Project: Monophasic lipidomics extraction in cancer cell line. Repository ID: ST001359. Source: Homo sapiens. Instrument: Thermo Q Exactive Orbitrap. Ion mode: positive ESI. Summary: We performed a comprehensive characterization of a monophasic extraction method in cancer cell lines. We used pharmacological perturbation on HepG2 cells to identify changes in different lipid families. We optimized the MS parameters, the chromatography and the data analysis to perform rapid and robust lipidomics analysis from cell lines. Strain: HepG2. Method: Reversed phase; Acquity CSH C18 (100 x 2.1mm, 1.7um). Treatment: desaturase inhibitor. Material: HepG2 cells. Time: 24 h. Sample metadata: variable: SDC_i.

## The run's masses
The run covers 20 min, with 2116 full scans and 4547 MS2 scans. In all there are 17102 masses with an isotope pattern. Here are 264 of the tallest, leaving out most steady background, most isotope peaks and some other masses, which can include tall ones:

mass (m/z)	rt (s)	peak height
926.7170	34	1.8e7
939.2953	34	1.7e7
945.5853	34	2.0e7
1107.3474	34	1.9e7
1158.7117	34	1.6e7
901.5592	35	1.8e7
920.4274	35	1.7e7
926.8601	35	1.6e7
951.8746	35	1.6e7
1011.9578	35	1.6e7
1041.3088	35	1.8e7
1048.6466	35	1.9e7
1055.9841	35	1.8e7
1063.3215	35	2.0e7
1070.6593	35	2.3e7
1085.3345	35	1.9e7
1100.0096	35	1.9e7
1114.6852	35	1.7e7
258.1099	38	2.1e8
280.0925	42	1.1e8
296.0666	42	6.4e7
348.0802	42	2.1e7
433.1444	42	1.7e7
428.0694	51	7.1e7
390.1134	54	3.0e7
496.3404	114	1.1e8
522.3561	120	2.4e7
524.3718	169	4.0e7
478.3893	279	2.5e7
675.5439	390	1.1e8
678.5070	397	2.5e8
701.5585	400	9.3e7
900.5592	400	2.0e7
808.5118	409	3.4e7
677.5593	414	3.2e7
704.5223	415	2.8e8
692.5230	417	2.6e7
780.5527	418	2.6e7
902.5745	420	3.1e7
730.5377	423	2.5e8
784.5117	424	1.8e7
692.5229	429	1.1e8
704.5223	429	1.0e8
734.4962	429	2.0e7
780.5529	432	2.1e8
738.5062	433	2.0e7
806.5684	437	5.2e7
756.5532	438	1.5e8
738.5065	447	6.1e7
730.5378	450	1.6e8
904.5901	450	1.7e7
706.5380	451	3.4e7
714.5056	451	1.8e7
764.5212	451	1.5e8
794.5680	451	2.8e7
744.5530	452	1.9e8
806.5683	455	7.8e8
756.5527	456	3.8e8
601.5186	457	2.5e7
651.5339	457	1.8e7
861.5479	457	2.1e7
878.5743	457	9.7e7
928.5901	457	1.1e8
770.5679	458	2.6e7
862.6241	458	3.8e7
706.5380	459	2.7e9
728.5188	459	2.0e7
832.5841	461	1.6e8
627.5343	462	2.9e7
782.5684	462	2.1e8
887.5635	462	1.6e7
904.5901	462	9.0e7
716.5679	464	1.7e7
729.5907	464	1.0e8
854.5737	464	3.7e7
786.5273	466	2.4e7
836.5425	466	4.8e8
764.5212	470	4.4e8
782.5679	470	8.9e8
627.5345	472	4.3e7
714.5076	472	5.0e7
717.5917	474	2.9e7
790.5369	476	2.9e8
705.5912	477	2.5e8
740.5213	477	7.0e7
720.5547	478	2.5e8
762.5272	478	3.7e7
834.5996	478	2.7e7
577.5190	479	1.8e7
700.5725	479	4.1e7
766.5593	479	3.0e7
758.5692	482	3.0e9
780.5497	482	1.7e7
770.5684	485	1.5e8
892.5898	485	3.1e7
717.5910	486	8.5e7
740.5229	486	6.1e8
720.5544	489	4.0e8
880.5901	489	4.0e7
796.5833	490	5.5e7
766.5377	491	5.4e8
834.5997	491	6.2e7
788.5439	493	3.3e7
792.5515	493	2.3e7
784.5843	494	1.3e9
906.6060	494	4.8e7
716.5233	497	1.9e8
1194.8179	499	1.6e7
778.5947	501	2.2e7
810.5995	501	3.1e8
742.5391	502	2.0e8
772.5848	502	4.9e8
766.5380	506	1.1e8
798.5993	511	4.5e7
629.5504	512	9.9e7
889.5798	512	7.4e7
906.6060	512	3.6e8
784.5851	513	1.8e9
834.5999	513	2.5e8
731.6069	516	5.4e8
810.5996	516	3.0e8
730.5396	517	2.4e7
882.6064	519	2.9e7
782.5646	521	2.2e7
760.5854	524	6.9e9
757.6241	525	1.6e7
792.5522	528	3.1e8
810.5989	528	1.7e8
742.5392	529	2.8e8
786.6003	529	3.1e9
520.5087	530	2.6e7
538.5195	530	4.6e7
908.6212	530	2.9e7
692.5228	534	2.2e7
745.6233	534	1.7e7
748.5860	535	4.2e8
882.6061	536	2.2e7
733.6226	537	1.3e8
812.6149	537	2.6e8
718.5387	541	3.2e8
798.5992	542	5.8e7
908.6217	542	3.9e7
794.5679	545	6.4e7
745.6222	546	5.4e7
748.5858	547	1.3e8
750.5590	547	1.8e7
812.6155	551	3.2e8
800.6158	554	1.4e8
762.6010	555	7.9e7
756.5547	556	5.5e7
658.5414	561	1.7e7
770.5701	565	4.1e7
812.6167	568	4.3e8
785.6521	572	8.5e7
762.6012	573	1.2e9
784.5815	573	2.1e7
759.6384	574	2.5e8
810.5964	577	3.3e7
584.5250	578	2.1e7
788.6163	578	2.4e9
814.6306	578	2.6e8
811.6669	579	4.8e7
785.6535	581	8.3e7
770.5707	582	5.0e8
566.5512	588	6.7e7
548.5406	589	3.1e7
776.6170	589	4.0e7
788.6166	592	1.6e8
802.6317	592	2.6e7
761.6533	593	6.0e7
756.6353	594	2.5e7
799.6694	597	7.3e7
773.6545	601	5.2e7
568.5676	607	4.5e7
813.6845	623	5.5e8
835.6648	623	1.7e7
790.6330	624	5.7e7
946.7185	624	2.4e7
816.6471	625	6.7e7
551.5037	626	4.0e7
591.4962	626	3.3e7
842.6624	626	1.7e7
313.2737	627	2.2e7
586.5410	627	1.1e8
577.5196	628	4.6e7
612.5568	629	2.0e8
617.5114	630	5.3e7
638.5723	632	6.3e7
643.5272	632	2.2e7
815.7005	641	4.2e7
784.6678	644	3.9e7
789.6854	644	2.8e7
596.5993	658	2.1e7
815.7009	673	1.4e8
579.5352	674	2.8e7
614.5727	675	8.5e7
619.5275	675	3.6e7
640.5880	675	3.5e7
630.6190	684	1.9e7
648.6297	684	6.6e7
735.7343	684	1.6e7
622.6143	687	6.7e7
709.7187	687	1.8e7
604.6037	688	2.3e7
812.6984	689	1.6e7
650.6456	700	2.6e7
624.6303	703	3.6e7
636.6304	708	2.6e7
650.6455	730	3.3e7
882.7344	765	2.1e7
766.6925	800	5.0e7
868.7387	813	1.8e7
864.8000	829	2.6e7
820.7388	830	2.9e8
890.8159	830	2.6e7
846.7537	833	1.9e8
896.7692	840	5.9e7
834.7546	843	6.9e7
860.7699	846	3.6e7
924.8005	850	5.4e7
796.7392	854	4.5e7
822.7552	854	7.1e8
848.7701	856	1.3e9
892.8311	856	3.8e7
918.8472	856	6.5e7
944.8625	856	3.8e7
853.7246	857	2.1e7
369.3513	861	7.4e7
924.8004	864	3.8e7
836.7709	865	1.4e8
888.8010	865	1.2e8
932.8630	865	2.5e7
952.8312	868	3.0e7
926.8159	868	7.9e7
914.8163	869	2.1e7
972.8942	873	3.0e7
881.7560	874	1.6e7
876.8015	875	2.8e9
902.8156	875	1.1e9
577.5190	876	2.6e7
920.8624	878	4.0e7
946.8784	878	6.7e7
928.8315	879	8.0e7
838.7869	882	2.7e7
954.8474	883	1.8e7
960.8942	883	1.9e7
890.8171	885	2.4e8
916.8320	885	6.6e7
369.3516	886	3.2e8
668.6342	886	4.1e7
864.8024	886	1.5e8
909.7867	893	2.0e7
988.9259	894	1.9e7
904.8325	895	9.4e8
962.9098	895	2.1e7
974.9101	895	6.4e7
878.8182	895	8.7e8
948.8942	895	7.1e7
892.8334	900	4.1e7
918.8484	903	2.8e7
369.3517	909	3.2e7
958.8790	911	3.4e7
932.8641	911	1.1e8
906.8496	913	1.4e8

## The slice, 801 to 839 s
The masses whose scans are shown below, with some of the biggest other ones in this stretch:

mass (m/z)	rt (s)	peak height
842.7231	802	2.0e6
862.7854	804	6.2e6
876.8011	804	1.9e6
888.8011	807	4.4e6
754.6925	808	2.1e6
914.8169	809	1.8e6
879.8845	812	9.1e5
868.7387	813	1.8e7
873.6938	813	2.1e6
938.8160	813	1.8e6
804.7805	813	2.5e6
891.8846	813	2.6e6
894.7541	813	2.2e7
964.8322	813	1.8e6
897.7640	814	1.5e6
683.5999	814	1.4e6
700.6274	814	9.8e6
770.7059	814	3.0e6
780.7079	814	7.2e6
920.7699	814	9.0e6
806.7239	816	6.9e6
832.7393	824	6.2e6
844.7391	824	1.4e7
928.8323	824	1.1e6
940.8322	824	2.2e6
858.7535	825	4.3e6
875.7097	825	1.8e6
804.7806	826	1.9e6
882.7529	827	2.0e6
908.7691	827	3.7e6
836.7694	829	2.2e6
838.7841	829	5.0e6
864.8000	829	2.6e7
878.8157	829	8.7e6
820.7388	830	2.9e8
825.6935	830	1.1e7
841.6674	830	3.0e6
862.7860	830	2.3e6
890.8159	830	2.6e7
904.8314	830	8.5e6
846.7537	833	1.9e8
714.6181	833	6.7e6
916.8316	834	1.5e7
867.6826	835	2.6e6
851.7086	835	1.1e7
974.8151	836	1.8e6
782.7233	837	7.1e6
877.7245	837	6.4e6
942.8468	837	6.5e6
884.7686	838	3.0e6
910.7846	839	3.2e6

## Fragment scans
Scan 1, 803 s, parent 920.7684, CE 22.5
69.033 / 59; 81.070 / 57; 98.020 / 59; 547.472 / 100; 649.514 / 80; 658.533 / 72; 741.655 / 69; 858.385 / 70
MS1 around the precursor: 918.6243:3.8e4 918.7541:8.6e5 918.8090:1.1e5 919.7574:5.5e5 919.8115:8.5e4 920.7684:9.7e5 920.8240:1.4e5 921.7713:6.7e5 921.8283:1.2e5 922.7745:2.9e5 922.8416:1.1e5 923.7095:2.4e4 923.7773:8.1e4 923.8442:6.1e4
Lipid: TG 56:8 (C59H98O6, [M+NH4]+). Sum composition; the individual chains are not resolved.
Peak assignments: 741.655: C52H85O2+ (C7H17NO4 lost) | 658.533: C45H70O3+• | 547.472: C35H63O4+ | 81.070: C6H9+ | 69.033: C4H5O+

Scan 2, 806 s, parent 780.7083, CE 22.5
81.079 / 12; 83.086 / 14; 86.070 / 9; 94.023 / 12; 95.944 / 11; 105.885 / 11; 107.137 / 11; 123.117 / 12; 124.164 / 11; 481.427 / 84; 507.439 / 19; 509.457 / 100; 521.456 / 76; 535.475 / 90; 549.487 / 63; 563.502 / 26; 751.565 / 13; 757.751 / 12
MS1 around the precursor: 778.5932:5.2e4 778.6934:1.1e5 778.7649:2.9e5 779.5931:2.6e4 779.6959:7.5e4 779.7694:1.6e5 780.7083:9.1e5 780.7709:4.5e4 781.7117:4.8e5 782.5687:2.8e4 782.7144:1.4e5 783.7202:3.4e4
Level 3: TG 45:1 | C48H90O6 | [M+NH4]+. Only the total of carbons and double bonds is known.
Peak assignments: 563.502: C36H67O4+ | 549.487: C35H65O4+ | 535.475: C34H63O4+ | 521.456: C33H61O4+ | 509.457: C32H61O4+ | 507.439: C32H59O4+ | 481.427: C30H57O4+ | 123.117: C9H15+ | 83.086: C6H11+

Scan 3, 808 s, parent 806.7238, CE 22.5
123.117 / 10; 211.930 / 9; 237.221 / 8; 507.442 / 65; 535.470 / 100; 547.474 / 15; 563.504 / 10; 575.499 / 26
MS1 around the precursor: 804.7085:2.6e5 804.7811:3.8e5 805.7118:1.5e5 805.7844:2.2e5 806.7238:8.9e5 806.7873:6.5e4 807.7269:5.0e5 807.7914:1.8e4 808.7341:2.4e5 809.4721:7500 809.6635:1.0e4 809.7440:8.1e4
Level 3: TG 47:2 | C50H92O6 | [M+NH4]+.
Peak assignments: 563.504: C36H67O4+ | 547.474: C35H63O4+ | 535.470: C34H63O4+ | 507.442: C32H59O4+ | 237.221: C16H29O+ | 123.117: C9H15+

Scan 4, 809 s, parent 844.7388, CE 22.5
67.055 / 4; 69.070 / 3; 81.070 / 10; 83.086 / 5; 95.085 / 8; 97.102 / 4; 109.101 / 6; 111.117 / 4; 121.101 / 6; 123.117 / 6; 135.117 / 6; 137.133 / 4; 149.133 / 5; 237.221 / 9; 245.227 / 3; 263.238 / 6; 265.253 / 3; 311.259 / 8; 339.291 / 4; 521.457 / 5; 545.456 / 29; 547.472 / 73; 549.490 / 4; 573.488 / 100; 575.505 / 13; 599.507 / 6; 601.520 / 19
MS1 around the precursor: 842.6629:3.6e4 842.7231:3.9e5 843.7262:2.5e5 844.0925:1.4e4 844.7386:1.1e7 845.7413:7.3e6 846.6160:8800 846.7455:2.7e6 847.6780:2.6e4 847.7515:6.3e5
[M+NH4]+ of TG 50:4, C53H94O6 (rule-based lipid annotation).
Peak assignments: 601.520: C39H69O4+ | 575.505: C37H67O4+ | 573.488: C37H65O4+ | 547.472: C35H63O4+ | 545.456: C35H61O4+ | 521.457: C33H61O4+ | 311.259: C19H35O3+ | 263.238: C18H31O+ | 237.221: C16H29O+ | 149.133: C11H17+ | 135.117: C10H15+ | 123.117: C9H15+ | 121.101: C9H13+ | 109.101: C8H13+ | 97.102: C7H13+ | 95.085: C7H11+ | 83.086: C6H11+ | 81.070: C6H9+

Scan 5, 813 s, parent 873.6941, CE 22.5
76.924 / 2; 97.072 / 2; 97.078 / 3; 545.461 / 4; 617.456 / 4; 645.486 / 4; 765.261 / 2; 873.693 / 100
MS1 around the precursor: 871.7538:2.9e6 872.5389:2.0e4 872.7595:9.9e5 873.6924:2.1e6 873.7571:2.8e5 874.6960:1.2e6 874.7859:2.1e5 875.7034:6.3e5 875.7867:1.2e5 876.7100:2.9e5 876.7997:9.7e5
The ion is C55H94NaO6+. This ion alone may not settle the call.

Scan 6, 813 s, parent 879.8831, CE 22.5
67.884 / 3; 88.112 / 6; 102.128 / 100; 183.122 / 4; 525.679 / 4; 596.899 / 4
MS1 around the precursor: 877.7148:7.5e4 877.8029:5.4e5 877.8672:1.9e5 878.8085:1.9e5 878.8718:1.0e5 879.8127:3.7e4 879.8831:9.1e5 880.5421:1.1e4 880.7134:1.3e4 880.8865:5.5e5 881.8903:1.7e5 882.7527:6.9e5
Fragments with one fitting formula: 102.128 C6H16N+, 88.112 C5H14N+. No formula scored well. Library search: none.

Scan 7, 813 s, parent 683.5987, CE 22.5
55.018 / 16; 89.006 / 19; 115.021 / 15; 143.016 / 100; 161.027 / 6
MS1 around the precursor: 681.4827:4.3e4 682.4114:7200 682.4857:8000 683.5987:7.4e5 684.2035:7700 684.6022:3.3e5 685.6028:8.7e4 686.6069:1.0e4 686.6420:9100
Fragments with one fitting formula: 55.018 C3H3O+. Ranked ion formulas (unconfirmed): C42H83O4S+, score 0.10. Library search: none.

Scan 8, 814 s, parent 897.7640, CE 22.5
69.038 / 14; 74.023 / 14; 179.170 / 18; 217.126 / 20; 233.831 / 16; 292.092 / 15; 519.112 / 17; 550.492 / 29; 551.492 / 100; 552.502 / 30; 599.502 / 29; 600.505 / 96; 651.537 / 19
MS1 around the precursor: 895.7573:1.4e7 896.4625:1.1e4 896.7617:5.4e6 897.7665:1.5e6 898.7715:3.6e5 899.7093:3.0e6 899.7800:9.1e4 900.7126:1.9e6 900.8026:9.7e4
Tentative composition C56H101N2O6+. This ion alone may not settle the call. Estimated probability 0.74.
Peak assignments: 651.537: C43H71O4+ | 552.502: C37H64N2O+• | 551.492: C37H63N2O+

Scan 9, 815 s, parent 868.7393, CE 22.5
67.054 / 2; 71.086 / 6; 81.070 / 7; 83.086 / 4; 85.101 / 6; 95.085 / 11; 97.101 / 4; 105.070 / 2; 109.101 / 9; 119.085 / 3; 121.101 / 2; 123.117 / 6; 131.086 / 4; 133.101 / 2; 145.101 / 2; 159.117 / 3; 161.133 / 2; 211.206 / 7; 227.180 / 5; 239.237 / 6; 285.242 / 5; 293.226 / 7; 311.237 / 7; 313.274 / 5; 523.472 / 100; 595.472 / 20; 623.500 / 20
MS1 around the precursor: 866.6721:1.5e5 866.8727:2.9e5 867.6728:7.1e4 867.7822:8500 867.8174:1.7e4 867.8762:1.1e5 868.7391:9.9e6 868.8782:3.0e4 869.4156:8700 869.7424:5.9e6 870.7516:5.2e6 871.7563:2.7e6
Lipid: TG 52:6 (C55H94O6, [M+NH4]+). Sum composition; the individual chains are not resolved.
Peak assignments: 623.500: C41H67O4+ | 595.472: C39H63O4+ | 523.472: C33H63O4+ | 313.274: C19H37O3+ | 311.237: C22H31O+ | 293.226: C22H29+ | 285.242: C17H33O3+ | 239.237: C16H31O+ | 227.180: C17H23+ | 211.206: C14H27O+ | 123.117: C9H15+ | 109.101: C8H13+ | 97.101: C7H13+ | 95.085: C7H11+ | 85.101: C6H13+ | 83.086: C6H11+ | 81.070: C6H9+ | 71.086: C5H11+

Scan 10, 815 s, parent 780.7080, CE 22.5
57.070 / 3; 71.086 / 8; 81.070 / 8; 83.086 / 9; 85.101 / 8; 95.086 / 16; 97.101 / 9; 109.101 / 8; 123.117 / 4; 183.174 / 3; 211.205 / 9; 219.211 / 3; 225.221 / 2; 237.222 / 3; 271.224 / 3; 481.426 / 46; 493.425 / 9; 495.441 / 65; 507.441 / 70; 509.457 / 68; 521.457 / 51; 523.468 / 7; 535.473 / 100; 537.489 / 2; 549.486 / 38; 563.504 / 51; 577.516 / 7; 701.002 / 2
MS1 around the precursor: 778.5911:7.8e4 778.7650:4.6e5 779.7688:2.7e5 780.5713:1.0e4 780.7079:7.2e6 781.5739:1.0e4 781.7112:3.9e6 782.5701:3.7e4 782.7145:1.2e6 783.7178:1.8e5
Level 3: TG 45:1 | C48H90O6 | [M+NH4]+.
Peak assignments: 577.516: C37H69O4+ | 563.504: C36H67O4+ | 549.486: C35H65O4+ | 535.473: C34H63O4+ | 521.457: C33H61O4+ | 509.457: C32H61O4+ | 507.441: C32H59O4+ | 495.441: C31H59O4+ | 493.425: C31H57O4+ | 481.426: C30H57O4+ | 211.205: C14H27O+ | 109.101: C8H13+ | 97.101: C7H13+ | 95.086: C7H11+ | 85.101: C6H13+ | 83.086: C6H11+ | 81.070: C6H9+ | 71.086: C5H11+

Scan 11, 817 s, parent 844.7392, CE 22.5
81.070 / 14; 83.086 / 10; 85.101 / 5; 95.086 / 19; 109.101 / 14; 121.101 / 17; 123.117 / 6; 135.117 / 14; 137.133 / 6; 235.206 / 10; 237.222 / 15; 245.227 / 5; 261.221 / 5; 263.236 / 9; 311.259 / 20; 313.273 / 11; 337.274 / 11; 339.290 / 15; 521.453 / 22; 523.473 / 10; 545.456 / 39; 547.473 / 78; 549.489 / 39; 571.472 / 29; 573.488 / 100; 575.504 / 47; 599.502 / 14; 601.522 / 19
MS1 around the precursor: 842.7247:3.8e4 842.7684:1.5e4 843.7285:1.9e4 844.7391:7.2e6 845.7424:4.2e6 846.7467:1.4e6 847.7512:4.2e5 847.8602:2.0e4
Lipid: TG 50:4 (C53H94O6, [M+NH4]+). Sum composition; the individual chains are not resolved.
Peak assignments: 601.522: C39H69O4+ | 599.502: C39H67O4+ | 575.504: C37H67O4+ | 573.488: C37H65O4+ | 571.472: C37H63O4+ | 549.489: C35H65O4+ | 547.473: C35H63O4+ | 545.456: C35H61O4+ | 523.473: C33H63O4+ | 339.290: C21H39O3+ | 337.274: C21H37O3+ | 313.273: C19H37O3+ | 311.259: C19H35O3+ | 263.236: C18H31O+ | 261.221: C18H29O+ | 245.227: C18H29+ | 237.222: C16H29O+ | 235.206: C16H27O+ | 137.133: C10H17+ | 135.117: C10H15+ | 123.117: C9H15+ | 121.101: C9H13+ | 109.101: C8H13+ | 95.086: C7H11+ | 85.101: C6H13+ | 83.086: C6H11+ | 81.070: C6H9+

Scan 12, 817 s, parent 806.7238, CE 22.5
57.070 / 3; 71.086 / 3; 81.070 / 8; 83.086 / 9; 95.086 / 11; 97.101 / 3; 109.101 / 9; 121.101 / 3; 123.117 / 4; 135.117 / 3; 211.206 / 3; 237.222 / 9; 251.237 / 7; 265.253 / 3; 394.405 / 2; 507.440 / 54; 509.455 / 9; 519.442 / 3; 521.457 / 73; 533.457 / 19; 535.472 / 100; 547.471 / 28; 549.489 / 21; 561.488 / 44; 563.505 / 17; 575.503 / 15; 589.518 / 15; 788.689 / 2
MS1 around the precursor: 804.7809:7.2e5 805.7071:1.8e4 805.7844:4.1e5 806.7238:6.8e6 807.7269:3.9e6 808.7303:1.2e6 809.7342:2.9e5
triacylglycerol; TG 47:2; C50H92O6; [M+NH4]+.
Peak assignments: 589.518: C38H69O4+ | 575.503: C37H67O4+ | 563.505: C36H67O4+ | 561.488: C36H65O4+ | 549.489: C35H65O4+ | 547.471: C35H63O4+ | 535.472: C34H63O4+ | 533.457: C34H61O4+ | 521.457: C33H61O4+ | 509.455: C32H61O4+ | 507.440: C32H59O4+ | 251.237: C17H31O+ | 237.222: C16H29O+ | 123.117: C9H15+ | 109.101: C8H13+ | 95.086: C7H11+ | 83.086: C6H11+ | 81.070: C6H9+

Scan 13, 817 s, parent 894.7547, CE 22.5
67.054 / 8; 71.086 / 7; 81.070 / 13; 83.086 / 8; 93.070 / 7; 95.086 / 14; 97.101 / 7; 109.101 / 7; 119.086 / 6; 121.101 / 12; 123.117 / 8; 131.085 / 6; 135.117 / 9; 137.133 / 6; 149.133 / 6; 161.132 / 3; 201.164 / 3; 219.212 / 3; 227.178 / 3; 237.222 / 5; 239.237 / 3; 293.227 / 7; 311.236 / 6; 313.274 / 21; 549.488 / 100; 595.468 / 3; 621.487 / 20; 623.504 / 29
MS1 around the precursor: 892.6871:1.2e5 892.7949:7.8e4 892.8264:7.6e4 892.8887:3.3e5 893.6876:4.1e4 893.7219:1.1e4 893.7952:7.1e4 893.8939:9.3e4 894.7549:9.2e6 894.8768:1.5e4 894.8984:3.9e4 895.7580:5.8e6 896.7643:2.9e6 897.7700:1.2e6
triacylglycerol; TG 54:7; C57H96O6; [M+NH4]+.
Peak assignments: 623.504: C41H67O4+ | 621.487: C41H65O4+ | 549.488: C35H65O4+ | 313.274: C19H37O3+ | 311.236: C22H31O+ | 293.227: C22H29+ | 237.222: C16H29O+ | 149.133: C11H17+ | 137.133: C10H17+ | 135.117: C10H15+ | 131.085: C10H11+ | 123.117: C9H15+ | 121.101: C9H13+ | 119.086: C9H11+ | 109.101: C8H13+ | 97.101: C7H13+ | 95.086: C7H11+ | 93.070: C7H9+ | 83.086: C6H11+ | 81.070: C6H9+ | 71.086: C5H11+ | 67.054: C5H7+

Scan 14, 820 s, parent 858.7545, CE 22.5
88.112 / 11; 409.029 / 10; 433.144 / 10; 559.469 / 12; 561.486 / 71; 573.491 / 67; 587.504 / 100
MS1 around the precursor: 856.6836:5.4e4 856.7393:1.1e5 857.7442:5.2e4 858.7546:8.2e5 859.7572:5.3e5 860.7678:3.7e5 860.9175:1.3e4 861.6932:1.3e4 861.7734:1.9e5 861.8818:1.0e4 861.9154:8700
The ion is C54H100NO6+. Estimated probability 1.00. Likely class: Glycerolipids.
Peak assignments: 587.504: C38H67O4+ | 573.491: C37H65O4+ | 561.486: C36H65O4+ | 559.469: C36H63O4+

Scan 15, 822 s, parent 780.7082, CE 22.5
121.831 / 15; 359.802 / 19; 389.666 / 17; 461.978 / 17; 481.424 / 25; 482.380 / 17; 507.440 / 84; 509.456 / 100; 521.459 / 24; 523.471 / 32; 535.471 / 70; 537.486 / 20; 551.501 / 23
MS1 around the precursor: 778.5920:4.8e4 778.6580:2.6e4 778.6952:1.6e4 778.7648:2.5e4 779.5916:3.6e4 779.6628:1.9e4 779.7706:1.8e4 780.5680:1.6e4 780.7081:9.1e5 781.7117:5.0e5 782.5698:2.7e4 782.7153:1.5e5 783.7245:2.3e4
Level 3: TG 45:1 | C48H90O6 | [M+NH4]+.
Peak assignments: 551.501: C35H67O4+ | 537.486: C34H65O4+ | 535.471: C34H63O4+ | 523.471: C33H63O4+ | 521.459: C33H61O4+ | 509.456: C32H61O4+ | 507.440: C32H59O4+ | 481.424: C30H57O4+

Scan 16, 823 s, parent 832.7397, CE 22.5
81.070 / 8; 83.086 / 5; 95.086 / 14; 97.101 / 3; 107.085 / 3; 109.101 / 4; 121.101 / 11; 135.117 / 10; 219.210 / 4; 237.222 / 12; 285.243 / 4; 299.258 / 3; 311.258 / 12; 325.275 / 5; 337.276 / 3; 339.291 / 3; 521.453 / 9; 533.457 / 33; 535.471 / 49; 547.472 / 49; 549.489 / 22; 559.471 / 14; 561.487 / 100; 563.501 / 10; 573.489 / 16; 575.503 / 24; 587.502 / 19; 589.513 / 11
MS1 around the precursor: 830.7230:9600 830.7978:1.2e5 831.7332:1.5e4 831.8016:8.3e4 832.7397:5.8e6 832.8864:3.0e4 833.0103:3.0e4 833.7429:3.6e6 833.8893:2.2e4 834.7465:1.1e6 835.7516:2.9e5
Level 3: TG 49:3 | C52H94O6 | [M+NH4]+.
Peak assignments: 587.502: C38H67O4+ | 575.503: C37H67O4+ | 573.489: C37H65O4+ | 563.501: C36H67O4+ | 561.487: C36H65O4+ | 559.471: C36H63O4+ | 549.489: C35H65O4+ | 547.472: C35H63O4+ | 535.471: C34H63O4+ | 533.457: C34H61O4+ | 325.275: C20H37O3+ | 311.258: C19H35O3+ | 237.222: C16H29O+ | 135.117: C10H15+ | 121.101: C9H13+ | 95.086: C7H11+ | 83.086: C6H11+ | 81.070: C6H9+

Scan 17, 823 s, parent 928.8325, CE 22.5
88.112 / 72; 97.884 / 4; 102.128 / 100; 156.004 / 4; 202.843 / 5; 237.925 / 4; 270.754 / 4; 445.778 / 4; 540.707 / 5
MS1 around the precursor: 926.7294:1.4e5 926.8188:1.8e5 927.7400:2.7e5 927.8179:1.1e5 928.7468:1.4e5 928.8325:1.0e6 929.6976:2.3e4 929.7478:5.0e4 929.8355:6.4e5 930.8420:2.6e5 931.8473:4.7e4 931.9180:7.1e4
Tentative composition C59H110NO6+. Estimated probability 0.88. Likely class: Glycerolipids.

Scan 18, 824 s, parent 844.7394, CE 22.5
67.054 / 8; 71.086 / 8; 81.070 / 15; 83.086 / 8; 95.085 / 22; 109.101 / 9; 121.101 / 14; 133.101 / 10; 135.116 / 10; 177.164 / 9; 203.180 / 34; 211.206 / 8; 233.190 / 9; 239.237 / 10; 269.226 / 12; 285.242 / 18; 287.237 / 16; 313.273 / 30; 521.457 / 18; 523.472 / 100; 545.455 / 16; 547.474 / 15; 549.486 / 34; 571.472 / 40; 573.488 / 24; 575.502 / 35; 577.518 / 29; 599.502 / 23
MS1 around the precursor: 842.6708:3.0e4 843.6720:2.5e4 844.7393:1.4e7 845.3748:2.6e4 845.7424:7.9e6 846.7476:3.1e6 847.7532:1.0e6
Lipid: TG 50:4 (C53H94O6, [M+NH4]+).
Peak assignments: 599.502: C39H67O4+ | 577.518: C37H69O4+ | 575.502: C37H67O4+ | 573.488: C37H65O4+ | 571.472: C37H63O4+ | 549.486: C35H65O4+ | 547.474: C35H63O4+ | 545.455: C35H61O4+ | 523.472: C33H63O4+ | 521.457: C33H61O4+ | 313.273: C19H37O3+ | 287.237: C20H31O+ | 285.242: C17H33O3+ | 269.226: C20H29+ | 239.237: C16H31O+ | 233.190: C16H25O+ | 211.206: C14H27O+ | 203.180: C15H23+ | 177.164: C13H21+ | 135.116: C10H15+ | 133.101: C10H13+ | 121.101: C9H13+ | 109.101: C8H13+ | 95.085: C7H11+ | 83.086: C6H11+ | 81.070: C6H9+ | 71.086: C5H11+ | 67.054: C5H7+

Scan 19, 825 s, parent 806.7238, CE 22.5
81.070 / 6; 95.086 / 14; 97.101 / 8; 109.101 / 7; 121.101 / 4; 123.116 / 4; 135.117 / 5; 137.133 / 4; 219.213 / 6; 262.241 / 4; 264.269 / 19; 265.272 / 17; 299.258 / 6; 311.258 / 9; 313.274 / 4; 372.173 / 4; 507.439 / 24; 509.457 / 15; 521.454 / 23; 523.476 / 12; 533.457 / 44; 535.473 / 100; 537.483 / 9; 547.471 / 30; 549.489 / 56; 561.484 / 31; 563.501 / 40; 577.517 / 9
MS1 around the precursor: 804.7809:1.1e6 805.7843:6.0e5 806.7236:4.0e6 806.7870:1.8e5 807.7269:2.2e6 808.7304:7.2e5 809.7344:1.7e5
Lipid: TG 47:2 (C50H92O6, [M+NH4]+).
Peak assignments: 577.517: C37H69O4+ | 563.501: C36H67O4+ | 549.489: C35H65O4+ | 547.471: C35H63O4+ | 535.473: C34H63O4+ | 533.457: C34H61O4+ | 521.454: C33H61O4+ | 509.457: C32H61O4+ | 507.439: C32H59O4+ | 313.274: C19H37O3+ | 311.258: C19H35O3+ | 299.258: C18H35O3+ | 264.269: C18H34N+ | 137.133: C10H17+ | 135.117: C10H15+ | 121.101: C9H13+ | 109.101: C8H13+ | 97.101: C7H13+ | 95.086: C7H11+ | 81.070: C6H9+

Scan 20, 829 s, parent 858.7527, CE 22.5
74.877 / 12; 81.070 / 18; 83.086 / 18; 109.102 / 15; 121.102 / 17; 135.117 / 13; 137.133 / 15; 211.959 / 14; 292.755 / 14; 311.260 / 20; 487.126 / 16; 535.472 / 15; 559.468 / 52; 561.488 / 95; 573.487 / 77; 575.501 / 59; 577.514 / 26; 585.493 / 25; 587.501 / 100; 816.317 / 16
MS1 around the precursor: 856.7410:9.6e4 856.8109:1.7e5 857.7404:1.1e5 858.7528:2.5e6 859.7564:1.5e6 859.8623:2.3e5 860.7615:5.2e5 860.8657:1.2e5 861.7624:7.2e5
The ion is C54H100NO6+. Estimated probability 1.00. Likely class: Glycerolipids.
Peak assignments: 587.501: C38H67O4+ | 575.501: C37H67O4+ | 573.487: C37H65O4+ | 561.488: C36H65O4+ | 535.472: C34H63O4+ | 311.260: C22H33N+• | 137.133: C10H17+ | 135.117: C10H15+ | 121.102: C9H13+ | 109.102: C8H13+ | 83.086: C6H11+ | 81.070: C6H9+

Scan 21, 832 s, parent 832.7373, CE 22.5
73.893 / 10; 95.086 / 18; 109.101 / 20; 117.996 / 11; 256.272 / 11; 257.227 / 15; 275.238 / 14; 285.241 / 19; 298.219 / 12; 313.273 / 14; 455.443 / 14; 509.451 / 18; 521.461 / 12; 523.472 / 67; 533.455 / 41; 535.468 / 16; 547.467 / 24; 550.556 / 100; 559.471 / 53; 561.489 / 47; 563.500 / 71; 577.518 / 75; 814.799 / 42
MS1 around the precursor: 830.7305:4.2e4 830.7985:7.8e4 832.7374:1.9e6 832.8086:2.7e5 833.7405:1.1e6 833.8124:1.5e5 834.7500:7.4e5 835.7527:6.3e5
Tentative composition C52H98NO6+. Estimated probability 0.77.
Peak assignments: 577.518: C37H69O4+ | 563.500: C36H67O4+ | 561.489: C36H65O4+ | 559.471: C36H63O4+ | 550.556: C36H72NO2+ | 533.455: C34H61O4+ | 523.472: C33H63O4+ | 455.443: C29H59O3+ | 313.273: C19H37O3+ | 285.241: C17H33O3+ | 275.238: C19H31O+ | 257.227: C19H29+ | 109.101: C8H13+ | 95.086: C7H11+

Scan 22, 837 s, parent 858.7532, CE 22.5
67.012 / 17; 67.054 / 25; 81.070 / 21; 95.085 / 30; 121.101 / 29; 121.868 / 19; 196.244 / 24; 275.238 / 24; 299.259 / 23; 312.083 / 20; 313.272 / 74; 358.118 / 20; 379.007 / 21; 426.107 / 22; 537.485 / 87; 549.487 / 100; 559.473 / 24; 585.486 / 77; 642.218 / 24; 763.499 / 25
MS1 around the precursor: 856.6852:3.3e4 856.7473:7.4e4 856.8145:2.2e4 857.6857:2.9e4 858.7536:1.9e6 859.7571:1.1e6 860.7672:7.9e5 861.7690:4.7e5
Ion C54H100NO6+, likely [M+NH4]+ of C54H96O6; structure open. Estimated probability 1.00. Likely class: Glycerolipids.
Peak assignments: 585.486: C38H65O4+ | 559.473: C36H63O4+ | 549.487: C35H65O4+ | 537.485: C34H65O4+ | 313.272: C19H37O3+ | 299.259: C18H35O3+ | 275.238: C19H31O+ | 121.101: C9H13+ | 95.085: C7H11+ | 81.070: C6H9+ | 67.054: C5H7+

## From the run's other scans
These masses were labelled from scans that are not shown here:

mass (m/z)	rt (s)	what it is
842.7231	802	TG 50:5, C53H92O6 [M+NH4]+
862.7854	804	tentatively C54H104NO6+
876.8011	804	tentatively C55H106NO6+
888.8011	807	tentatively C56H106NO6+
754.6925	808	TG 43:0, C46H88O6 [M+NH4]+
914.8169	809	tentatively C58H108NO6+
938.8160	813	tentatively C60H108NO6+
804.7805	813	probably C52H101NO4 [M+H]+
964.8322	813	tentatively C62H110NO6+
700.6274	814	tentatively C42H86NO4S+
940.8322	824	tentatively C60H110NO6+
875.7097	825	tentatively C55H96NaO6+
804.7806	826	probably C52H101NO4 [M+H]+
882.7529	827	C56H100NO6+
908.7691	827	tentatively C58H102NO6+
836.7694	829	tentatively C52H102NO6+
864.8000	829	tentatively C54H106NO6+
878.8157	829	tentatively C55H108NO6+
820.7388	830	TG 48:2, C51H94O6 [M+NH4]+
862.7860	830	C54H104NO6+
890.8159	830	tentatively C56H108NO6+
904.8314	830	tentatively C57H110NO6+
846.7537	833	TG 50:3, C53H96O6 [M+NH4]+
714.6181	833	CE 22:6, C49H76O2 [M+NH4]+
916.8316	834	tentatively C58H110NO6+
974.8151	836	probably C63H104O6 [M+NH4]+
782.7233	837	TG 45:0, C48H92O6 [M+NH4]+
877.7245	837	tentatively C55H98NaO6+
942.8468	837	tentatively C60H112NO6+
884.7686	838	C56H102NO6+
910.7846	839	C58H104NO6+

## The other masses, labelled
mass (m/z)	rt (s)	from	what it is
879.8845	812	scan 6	no label
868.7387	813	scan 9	TG 52:6, C55H94O6 [M+NH4]+
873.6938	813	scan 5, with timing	probably [M+Na]+ of the molecule that gives 868.7387 (TG 52:6)
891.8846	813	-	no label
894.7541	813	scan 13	TG 54:7, C57H96O6 [M+NH4]+
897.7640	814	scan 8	tentatively C56H101N2O6+
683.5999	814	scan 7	no label
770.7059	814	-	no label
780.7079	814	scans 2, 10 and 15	TG 45:1, C48H90O6 [M+NH4]+
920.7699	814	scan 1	TG 56:8, C59H98O6 [M+NH4]+
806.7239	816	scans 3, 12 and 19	TG 47:2, C50H92O6 [M+NH4]+
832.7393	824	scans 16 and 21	TG 49:3, C52H94O6 [M+NH4]+
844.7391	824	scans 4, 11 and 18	TG 50:4, C53H94O6 [M+NH4]+
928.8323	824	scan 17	tentatively C59H110NO6+
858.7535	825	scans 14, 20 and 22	probably C54H96O6 [M+NH4]+
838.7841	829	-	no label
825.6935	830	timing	probably [M+Na]+ of the molecule that gives 820.7388 (TG 48:2)
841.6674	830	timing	probably [M+K]+ of the molecule that gives 820.7388 (TG 48:2)
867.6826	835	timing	probably [M+K]+ of the molecule that gives 846.7537 (TG 50:3)
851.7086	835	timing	probably [M+Na]+ of the molecule that gives 846.7537 (TG 50:3)

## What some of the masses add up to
- At 813 s, 2 masses probably come from one molecule, TG 52:6 (C55H94O6): 868.7387 [M+NH4]+ and 873.6938 [M+Na]+.
- At 830 s, 3 masses probably come from one molecule, TG 48:2 (C51H94O6): 820.7388 [M+NH4]+, 825.6935 [M+Na]+ and 841.6674 [M+K]+.
- At 833 s, 3 masses probably come from one molecule, TG 50:3 (C53H96O6): 846.7537 [M+NH4]+, 851.7086 [M+Na]+ and 867.6826 [M+K]+.